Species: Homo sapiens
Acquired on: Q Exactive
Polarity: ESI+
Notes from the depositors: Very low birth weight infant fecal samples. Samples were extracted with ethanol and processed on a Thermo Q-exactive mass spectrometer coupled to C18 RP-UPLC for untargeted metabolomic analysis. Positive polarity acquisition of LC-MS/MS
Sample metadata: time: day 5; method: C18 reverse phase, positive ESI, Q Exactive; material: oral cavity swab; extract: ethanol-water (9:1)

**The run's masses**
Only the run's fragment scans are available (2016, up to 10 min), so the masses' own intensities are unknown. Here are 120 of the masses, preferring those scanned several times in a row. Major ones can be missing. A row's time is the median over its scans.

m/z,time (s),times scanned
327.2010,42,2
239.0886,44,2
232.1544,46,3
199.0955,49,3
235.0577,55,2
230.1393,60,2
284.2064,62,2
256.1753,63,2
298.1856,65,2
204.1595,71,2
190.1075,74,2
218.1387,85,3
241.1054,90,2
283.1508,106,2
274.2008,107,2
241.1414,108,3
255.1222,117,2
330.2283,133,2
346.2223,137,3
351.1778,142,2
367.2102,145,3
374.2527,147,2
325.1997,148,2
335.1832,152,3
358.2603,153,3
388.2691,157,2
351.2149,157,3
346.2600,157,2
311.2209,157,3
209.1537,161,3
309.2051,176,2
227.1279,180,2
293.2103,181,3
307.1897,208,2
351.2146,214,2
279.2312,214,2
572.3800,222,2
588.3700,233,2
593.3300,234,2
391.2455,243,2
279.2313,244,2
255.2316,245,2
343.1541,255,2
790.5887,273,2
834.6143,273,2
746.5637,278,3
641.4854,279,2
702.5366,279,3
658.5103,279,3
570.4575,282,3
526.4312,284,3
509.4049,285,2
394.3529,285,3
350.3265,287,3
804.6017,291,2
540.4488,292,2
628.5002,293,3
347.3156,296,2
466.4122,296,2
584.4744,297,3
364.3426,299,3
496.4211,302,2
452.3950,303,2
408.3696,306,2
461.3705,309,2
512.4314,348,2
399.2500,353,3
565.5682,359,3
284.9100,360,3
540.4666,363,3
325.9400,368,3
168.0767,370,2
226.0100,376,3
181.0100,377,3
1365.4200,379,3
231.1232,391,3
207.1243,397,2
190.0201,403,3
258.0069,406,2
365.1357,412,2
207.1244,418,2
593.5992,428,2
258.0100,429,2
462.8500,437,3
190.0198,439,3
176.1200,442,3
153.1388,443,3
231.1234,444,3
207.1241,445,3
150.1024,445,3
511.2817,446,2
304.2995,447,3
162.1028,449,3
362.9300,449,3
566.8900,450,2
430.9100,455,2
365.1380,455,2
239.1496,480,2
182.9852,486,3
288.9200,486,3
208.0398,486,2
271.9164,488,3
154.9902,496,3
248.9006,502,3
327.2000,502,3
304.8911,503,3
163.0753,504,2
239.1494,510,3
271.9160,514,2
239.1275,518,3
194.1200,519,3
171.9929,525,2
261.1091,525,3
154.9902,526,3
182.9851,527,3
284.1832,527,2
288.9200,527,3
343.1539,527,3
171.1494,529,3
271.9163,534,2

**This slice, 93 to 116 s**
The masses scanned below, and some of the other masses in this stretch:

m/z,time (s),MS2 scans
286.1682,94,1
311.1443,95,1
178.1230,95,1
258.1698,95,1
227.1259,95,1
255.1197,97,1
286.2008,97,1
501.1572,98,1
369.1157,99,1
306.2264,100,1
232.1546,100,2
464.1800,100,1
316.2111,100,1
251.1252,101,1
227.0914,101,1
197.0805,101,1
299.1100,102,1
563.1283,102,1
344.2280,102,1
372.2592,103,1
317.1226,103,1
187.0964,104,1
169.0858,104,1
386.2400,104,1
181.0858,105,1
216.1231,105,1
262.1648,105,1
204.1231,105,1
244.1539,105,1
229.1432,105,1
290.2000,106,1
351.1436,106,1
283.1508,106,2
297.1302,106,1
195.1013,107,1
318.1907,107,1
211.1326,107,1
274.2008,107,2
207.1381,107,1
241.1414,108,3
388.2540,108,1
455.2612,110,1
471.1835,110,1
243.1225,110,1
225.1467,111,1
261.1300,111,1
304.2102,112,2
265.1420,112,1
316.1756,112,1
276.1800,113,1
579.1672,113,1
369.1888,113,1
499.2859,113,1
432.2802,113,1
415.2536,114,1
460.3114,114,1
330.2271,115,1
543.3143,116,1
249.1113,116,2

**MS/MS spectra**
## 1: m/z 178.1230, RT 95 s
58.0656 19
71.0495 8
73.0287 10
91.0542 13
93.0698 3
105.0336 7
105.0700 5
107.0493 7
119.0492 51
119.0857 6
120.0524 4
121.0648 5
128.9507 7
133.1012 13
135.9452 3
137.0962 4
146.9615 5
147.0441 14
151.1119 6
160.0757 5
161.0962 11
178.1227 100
Precursor loses NH3 to 161.0962, HCN to 151.1119, CH3NO to 133.1012, C3H9N to 119.0492. Peaks explained: 119.0492 C8H7O+, 58.0656 C3H8N+. C11H16NO+; most likely C11H16NO as [M]+. No structure assigned.
Candidates for C11H16NO [M]+, with the chance of each: (2-formylphenyl)methyl-trimethylazanium, C[N+](C)(C)Cc1ccccc1C=O 18%; (3-formylphenyl)methyl-trimethylazanium, C[N+](C)(C)Cc1cccc(C=O)c1 5%; trimethyl(phenacyl)azanium, C[N+](C)(C)CC(=O)c1ccccc1 3%; not listed 74%

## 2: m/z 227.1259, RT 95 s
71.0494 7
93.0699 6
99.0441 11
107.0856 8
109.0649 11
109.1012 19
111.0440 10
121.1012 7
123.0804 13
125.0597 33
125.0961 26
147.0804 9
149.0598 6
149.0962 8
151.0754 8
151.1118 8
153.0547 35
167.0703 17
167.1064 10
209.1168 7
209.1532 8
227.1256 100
Fragments with one fitting formula: 121.1012 C9H13+, 109.1012 C8H13+, 107.0856 C8H11+, 93.0699 C7H9+, 71.0494 C4H7O+. No confident formula. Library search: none.

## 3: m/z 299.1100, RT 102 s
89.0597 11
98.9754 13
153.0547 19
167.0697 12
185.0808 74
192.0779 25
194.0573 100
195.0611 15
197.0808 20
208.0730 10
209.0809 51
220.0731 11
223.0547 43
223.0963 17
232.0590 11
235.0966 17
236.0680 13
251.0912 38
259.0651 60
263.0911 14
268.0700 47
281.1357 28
Assigned ions: 251.0912 C13H15O5+, 223.0963 C12H15O4+, 209.0809 C11H13O4+, 197.0808 C10H13O4+, 185.0808 C9H13O4+, 153.0547 C8H9O3+. The ion is C14H19O7+.

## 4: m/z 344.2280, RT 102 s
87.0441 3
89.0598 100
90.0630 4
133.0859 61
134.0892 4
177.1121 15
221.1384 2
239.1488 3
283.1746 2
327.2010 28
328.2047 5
Fragment formulas: 327.2010 C14H31O8+, 177.1121 C8H17O4+, 133.0859 C6H13O3+, 89.0598 C4H9O2+. C14H30O8, seen as [M+NH4]+; assigned to heptaethylene glycol, OCCOCCOCCOCCOCCOCCOCCO.
Candidates for C14H30O8 [M+NH4]+, with the chance of each: heptaethylene glycol, OCCOCCOCCOCCOCCOCCOCCO 96%; not listed 4%

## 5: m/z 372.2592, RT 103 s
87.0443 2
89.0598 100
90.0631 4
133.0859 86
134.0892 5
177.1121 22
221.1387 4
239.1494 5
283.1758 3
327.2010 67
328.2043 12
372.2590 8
Fragment formulas: 327.2010 C14H31O8+, 133.0859 C6H13O3+, 89.0598 C4H9O2+. C16H38NO8+; most likely C16H34O8 as [M+NH4]+. No structure assigned. Class: Organooxygen compounds.
Candidates for C16H34O8 [M+NH4]+, with the chance of each: CCOCCOCCOCCOCCOCCOCCOCCO 20%; not listed 80%

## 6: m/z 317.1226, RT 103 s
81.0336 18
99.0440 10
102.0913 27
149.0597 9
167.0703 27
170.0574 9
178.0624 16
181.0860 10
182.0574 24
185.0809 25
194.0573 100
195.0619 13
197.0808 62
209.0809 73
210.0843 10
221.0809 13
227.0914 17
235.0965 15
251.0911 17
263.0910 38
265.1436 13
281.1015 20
Fragment formulas: 263.0910 C14H15O5+, 209.0809 C11H13O4+, 197.0808 C10H13O4+, 167.0703 C9H11O3+. C14H21O8+; most likely C14H20O8 as [M+H]+. No structure assigned.

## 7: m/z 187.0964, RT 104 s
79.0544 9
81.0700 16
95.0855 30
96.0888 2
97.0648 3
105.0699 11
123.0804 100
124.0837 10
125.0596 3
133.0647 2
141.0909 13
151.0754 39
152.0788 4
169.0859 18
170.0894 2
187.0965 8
Fragment formulas: 169.0859 C9H13O3+, 151.0754 C9H11O2+, 123.0804 C8H11O+, 95.0855 C7H11+. The ion is C9H15O4+.

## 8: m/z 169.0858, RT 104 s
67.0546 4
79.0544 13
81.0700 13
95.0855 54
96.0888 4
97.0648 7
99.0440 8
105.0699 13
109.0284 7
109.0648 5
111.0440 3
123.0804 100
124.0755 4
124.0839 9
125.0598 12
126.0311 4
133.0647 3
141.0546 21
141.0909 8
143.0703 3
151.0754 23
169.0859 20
Assigned ions: 151.0754 C9H11O2+, 123.0804 C8H11O+, 95.0855 C7H11+. Level 3: related to the [M+H]+ ion of Terrein, CCCC1CC(=O)C(=O)C1=O, with +CH2 (+14.0157 Da). Formula C9H12O3, [M+H]+. The formula is firmer than the structure.

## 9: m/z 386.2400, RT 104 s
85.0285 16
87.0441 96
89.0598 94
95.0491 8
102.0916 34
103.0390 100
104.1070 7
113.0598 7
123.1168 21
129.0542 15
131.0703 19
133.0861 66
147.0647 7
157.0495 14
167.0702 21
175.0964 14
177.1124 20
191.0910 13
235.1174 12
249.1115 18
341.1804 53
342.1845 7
Assigned ions: 341.1804 C14H29O9+, 133.0861 C6H13O3+, 123.1168 C9H15+, 103.0390 C4H7O3+, 89.0598 C4H9O2+, 87.0441 C4H7O2+. The ion is C16H36NO9+.

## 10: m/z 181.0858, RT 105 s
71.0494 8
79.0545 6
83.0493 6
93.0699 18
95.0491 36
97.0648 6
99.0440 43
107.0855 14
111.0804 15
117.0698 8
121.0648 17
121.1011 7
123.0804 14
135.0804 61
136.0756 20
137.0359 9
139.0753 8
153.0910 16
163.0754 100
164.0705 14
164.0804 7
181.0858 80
Assigned ions: 163.0754 C10H11O2+, 135.0804 C9H11O+, 99.0440 C5H7O2+. The ion is C10H13O3+.

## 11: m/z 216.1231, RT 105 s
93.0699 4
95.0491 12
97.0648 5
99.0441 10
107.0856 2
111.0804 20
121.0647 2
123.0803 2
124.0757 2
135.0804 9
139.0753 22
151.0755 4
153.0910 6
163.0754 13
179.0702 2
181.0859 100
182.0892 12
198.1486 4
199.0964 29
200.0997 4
Assigned product ions: 199.0964 C10H15O4+, 181.0859 C10H13O3+, 139.0753 C8H11O2+, 111.0804 C7H11O+. C10H18NO4+; most likely C10H14O4 as [M+NH4]+. No structure assigned.
Candidates for C10H14O4 [M+NH4]+, with the chance of each: 1-(2-methyl-5-oxooxolan-2-yl)pentane-1,4-dione, CC(=O)CCC(=O)C1(C)CCC(=O)O1 15%; 5-methyl-5-[(5-oxooxolan-2-yl)methyl]oxolan-2-one, CC1(CC2CCC(=O)O2)CCC(=O)O1 3%; not listed 82%

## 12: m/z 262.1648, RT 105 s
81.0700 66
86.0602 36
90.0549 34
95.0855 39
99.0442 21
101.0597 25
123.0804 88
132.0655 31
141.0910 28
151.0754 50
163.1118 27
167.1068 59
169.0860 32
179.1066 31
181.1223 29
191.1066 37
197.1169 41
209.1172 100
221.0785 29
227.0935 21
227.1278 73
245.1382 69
Assigned ions: 245.1382 C12H21O5+, 227.1278 C12H19O4+, 209.1172 C12H17O3+, 123.0804 C8H11O+. The ion is C12H24NO5+.

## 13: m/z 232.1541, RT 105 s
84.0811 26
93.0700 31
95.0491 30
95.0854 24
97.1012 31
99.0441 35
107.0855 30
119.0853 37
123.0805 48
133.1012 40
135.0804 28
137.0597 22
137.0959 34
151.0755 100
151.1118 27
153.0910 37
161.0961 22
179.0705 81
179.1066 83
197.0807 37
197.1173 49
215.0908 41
Fragment formulas: 197.1173 C11H17O3+, 179.1066 C11H15O2+, 151.0755 C9H11O2+, 133.1012 C10H13+, 123.0805 C8H11O+, 119.0853 C9H11+. The ion is C11H22NO4+.

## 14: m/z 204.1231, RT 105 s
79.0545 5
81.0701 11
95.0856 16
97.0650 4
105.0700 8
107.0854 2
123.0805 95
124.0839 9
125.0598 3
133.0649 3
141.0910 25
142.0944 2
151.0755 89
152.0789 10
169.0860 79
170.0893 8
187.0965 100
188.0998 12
Fragment formulas: 187.0965 C9H15O4+, 123.0805 C8H11O+. The ion is C9H18NO4+.

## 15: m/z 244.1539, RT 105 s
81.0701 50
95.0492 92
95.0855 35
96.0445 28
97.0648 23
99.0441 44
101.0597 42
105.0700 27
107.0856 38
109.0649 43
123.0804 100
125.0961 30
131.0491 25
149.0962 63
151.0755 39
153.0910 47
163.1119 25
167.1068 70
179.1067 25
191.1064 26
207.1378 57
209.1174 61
Assigned product ions: 209.1174 C12H17O3+, 167.1068 C10H15O2+, 149.0962 C10H13O+, 123.0804 C8H11O+, 95.0492 C6H7O+, 81.0701 C6H9+. The ion is C12H22NO4+.

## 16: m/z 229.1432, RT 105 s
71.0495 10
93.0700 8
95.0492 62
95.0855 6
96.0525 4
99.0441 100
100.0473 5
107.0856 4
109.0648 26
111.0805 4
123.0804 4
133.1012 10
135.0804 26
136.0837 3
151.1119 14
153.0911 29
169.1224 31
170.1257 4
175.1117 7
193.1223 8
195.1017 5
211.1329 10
Assigned product ions: 99.0441 C5H7O2+, 95.0492 C6H7O+. C12H21O4+; most likely C12H20O4 as [M+H]+. No structure assigned.

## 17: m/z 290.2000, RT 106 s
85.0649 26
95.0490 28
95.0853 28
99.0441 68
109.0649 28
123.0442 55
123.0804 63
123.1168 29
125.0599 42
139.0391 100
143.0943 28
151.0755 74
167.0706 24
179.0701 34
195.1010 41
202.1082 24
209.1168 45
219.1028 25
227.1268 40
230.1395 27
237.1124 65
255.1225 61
Fragments with one fitting formula: 123.1168 C9H15+, 95.0853 C7H11+. No confident formula. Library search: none.

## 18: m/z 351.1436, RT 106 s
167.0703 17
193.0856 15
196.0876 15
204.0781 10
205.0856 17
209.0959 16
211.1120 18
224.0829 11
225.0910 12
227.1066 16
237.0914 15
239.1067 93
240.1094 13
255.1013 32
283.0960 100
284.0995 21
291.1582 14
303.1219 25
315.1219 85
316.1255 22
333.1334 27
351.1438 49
Fragments: 315.1219 C18H19O5+, 283.0960 C17H15O4+, 239.1067 C16H15O2+. Best formula C18H22O7 as [M+H]+; not identified further.

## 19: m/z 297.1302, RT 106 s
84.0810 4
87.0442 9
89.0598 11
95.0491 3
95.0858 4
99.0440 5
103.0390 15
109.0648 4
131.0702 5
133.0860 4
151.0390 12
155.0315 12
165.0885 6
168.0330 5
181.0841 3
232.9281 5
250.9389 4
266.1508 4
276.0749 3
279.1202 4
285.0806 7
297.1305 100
Precursor loses H2O to 279.1202, C5H8O4 to 165.0885. Fragments with one fitting formula: 103.0390 C4H7O3+, 95.0858 C7H11+, 89.0598 C4H9O2+, 87.0442 C4H7O2+, 84.0810 C5H10N+. Possible markers: 89.0598 (polyethylene glycol unit), 84.0810 (lysine or pipecolate immonium). No confident formula. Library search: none.

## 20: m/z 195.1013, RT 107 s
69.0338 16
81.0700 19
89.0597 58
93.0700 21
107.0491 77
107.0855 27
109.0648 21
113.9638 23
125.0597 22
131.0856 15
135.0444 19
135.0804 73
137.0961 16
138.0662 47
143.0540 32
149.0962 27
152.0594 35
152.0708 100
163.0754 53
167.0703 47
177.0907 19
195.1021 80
Precursor loses C2H4 to 167.0703, CH4O to 163.0754, CH2O2 to 149.0962, C2H4O2 to 135.0804. Assigned ions: 135.0804 C9H11O+, 107.0491 C7H7O+. C11H15O3+; most likely C11H14O3 as [M+H]+. No structure assigned.

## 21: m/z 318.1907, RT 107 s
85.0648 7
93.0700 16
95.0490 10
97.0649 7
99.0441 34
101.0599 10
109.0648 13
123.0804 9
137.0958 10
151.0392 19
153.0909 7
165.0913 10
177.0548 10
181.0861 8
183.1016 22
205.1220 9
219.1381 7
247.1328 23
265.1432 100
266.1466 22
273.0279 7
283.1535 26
Assigned ions: 283.1535 C15H23O5+, 265.1432 C15H21O4+, 99.0441 C5H7O2+. C15H28NO6+; most likely C15H24O6 as [M+NH4]+. No structure assigned.

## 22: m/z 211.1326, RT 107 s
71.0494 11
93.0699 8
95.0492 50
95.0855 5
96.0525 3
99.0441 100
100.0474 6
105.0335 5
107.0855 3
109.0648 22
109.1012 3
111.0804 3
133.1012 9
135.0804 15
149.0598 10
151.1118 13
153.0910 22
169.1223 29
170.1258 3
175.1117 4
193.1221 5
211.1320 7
Elutes with scan 16, and together they fit one molecule, C12H20O4, as [M+H]+ there and [M+H-H2O]+ here. The ion is then C12H19O3+.

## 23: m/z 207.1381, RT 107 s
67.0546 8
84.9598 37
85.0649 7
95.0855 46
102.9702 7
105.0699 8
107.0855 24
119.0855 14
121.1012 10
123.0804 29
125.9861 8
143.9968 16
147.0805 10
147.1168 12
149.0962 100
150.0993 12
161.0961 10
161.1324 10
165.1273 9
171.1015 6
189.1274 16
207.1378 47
Precursor loses H2O to 189.1274, C2H6O to 161.0961, C2H4O2 to 147.1168. Assigned ions: 149.0962 C10H13O+, 95.0855 C7H11+. C13H19O2+; most likely C13H18O2 as [M+H]+. No structure assigned.
Candidates for C13H18O2 [M+H]+, with the chance of each: 3,5,5-trimethyl-4-[(E)-3-oxobut-1-enyl]cyclohex-3-en-1-one, CC(=O)C=CC1=C(C)CC(=O)CC1(C)C 7%; 4-Oxo-b-ionone, CC(=O)C=CC1=C(C)C(=O)CCC1(C)C 3%; not listed 90%

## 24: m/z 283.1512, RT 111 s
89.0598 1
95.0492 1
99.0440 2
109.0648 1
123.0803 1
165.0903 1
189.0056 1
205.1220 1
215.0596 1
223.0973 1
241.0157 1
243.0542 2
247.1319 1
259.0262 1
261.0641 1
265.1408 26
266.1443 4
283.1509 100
Precursor loses H2O to 265.1408. Fragment formulas: 265.1408 C13H22NaO4+, 99.0440 C5H7O2+. C13H24NaO5+; most likely C13H24O5 as [M+Na]+. No structure assigned.

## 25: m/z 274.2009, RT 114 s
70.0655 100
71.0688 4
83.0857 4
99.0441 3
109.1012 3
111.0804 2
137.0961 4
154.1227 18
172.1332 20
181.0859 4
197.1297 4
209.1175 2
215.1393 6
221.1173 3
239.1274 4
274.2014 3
Assigned ions: 172.1332 C9H18NO2+, 154.1227 C9H16NO+, 83.0857 C6H11+, 70.0655 C4H8N+. Ion formula probably C14H28NO4+.

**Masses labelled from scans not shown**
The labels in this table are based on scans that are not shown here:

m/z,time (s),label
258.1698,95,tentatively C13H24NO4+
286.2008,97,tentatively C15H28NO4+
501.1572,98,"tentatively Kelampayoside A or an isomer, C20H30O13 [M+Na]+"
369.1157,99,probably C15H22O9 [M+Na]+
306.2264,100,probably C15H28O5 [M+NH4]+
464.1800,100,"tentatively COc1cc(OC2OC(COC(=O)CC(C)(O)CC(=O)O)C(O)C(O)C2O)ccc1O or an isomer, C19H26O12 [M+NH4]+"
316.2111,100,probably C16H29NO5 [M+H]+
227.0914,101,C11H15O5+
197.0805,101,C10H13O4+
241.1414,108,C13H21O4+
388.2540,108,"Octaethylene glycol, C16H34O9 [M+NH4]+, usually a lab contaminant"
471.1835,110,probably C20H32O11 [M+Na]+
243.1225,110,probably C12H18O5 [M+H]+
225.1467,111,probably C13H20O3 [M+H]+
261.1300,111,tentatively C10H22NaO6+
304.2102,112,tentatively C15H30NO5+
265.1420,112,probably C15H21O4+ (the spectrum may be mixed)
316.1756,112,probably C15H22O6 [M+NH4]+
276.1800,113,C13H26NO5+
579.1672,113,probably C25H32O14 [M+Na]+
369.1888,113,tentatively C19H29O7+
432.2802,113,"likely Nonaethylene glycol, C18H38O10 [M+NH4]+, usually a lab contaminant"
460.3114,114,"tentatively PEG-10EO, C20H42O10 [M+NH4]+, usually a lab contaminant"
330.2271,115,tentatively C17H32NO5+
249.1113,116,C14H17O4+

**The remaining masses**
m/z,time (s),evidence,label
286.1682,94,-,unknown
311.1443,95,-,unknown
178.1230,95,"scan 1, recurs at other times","probably C11H16NO [M]+ (perhaps background, or a peak's tail)"
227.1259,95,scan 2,unknown
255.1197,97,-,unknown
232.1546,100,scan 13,C11H22NO4+
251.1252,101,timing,probably [M+Na]+ of the molecule that gives 229.1432 (C12H20O4)
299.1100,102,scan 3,C14H19O7+
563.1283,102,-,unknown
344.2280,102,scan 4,"heptaethylene glycol, C14H30O8 [M+NH4]+, usually a lab contaminant"
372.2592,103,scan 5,"probably C16H34O8 [M+NH4]+, in a PEG-type series, so probably a contaminant"
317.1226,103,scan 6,probably C14H20O8 [M+H]+
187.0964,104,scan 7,C9H15O4+
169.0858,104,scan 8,probably C9H12O3 [M+H]+
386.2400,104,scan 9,C16H36NO9+
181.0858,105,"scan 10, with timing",probably [M+H-H2O]+ of the molecule that gives 216.1231 (C10H14O4)
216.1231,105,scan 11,probably C10H14O4 [M+NH4]+
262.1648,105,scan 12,C12H24NO5+
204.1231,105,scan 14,C9H18NO4+
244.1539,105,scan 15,C12H22NO4+
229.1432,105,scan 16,probably C12H20O4 [M+H]+
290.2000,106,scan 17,unknown
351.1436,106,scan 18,probably C18H22O7 [M+H]+
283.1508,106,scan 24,probably C13H24O5 [M+Na]+
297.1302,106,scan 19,unknown
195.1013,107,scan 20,probably C11H14O3 [M+H]+
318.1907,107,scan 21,probably C15H24O6 [M+NH4]+
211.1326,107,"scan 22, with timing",probably [M+H-H2O]+ of the molecule that gives 229.1432 (C12H20O4)
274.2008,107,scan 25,tentatively C14H28NO4+
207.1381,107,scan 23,probably C13H18O2 [M+H]+
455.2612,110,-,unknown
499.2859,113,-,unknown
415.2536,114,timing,"probably [M+H]+ of the molecule that gives 432.2802 (likely Nonaethylene glycol), usually a lab contaminant"
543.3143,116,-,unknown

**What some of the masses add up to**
- At 105 s, 2 masses probably come from one molecule, C10H14O4: 216.1231 [M+NH4]+ and 181.0858 [M+H-H2O]+.
- At 105 s, 3 masses probably come from one molecule, C12H20O4: 229.1432 [M+H]+, 251.1252 [M+Na]+ and 211.1326 [M+H-H2O]+.
- At 113 s, 2 masses probably come from one molecule, likely Nonaethylene glycol (C18H38O10), usually a lab contaminant: 432.2802 [M+NH4]+ and 415.2536 [M+H]+.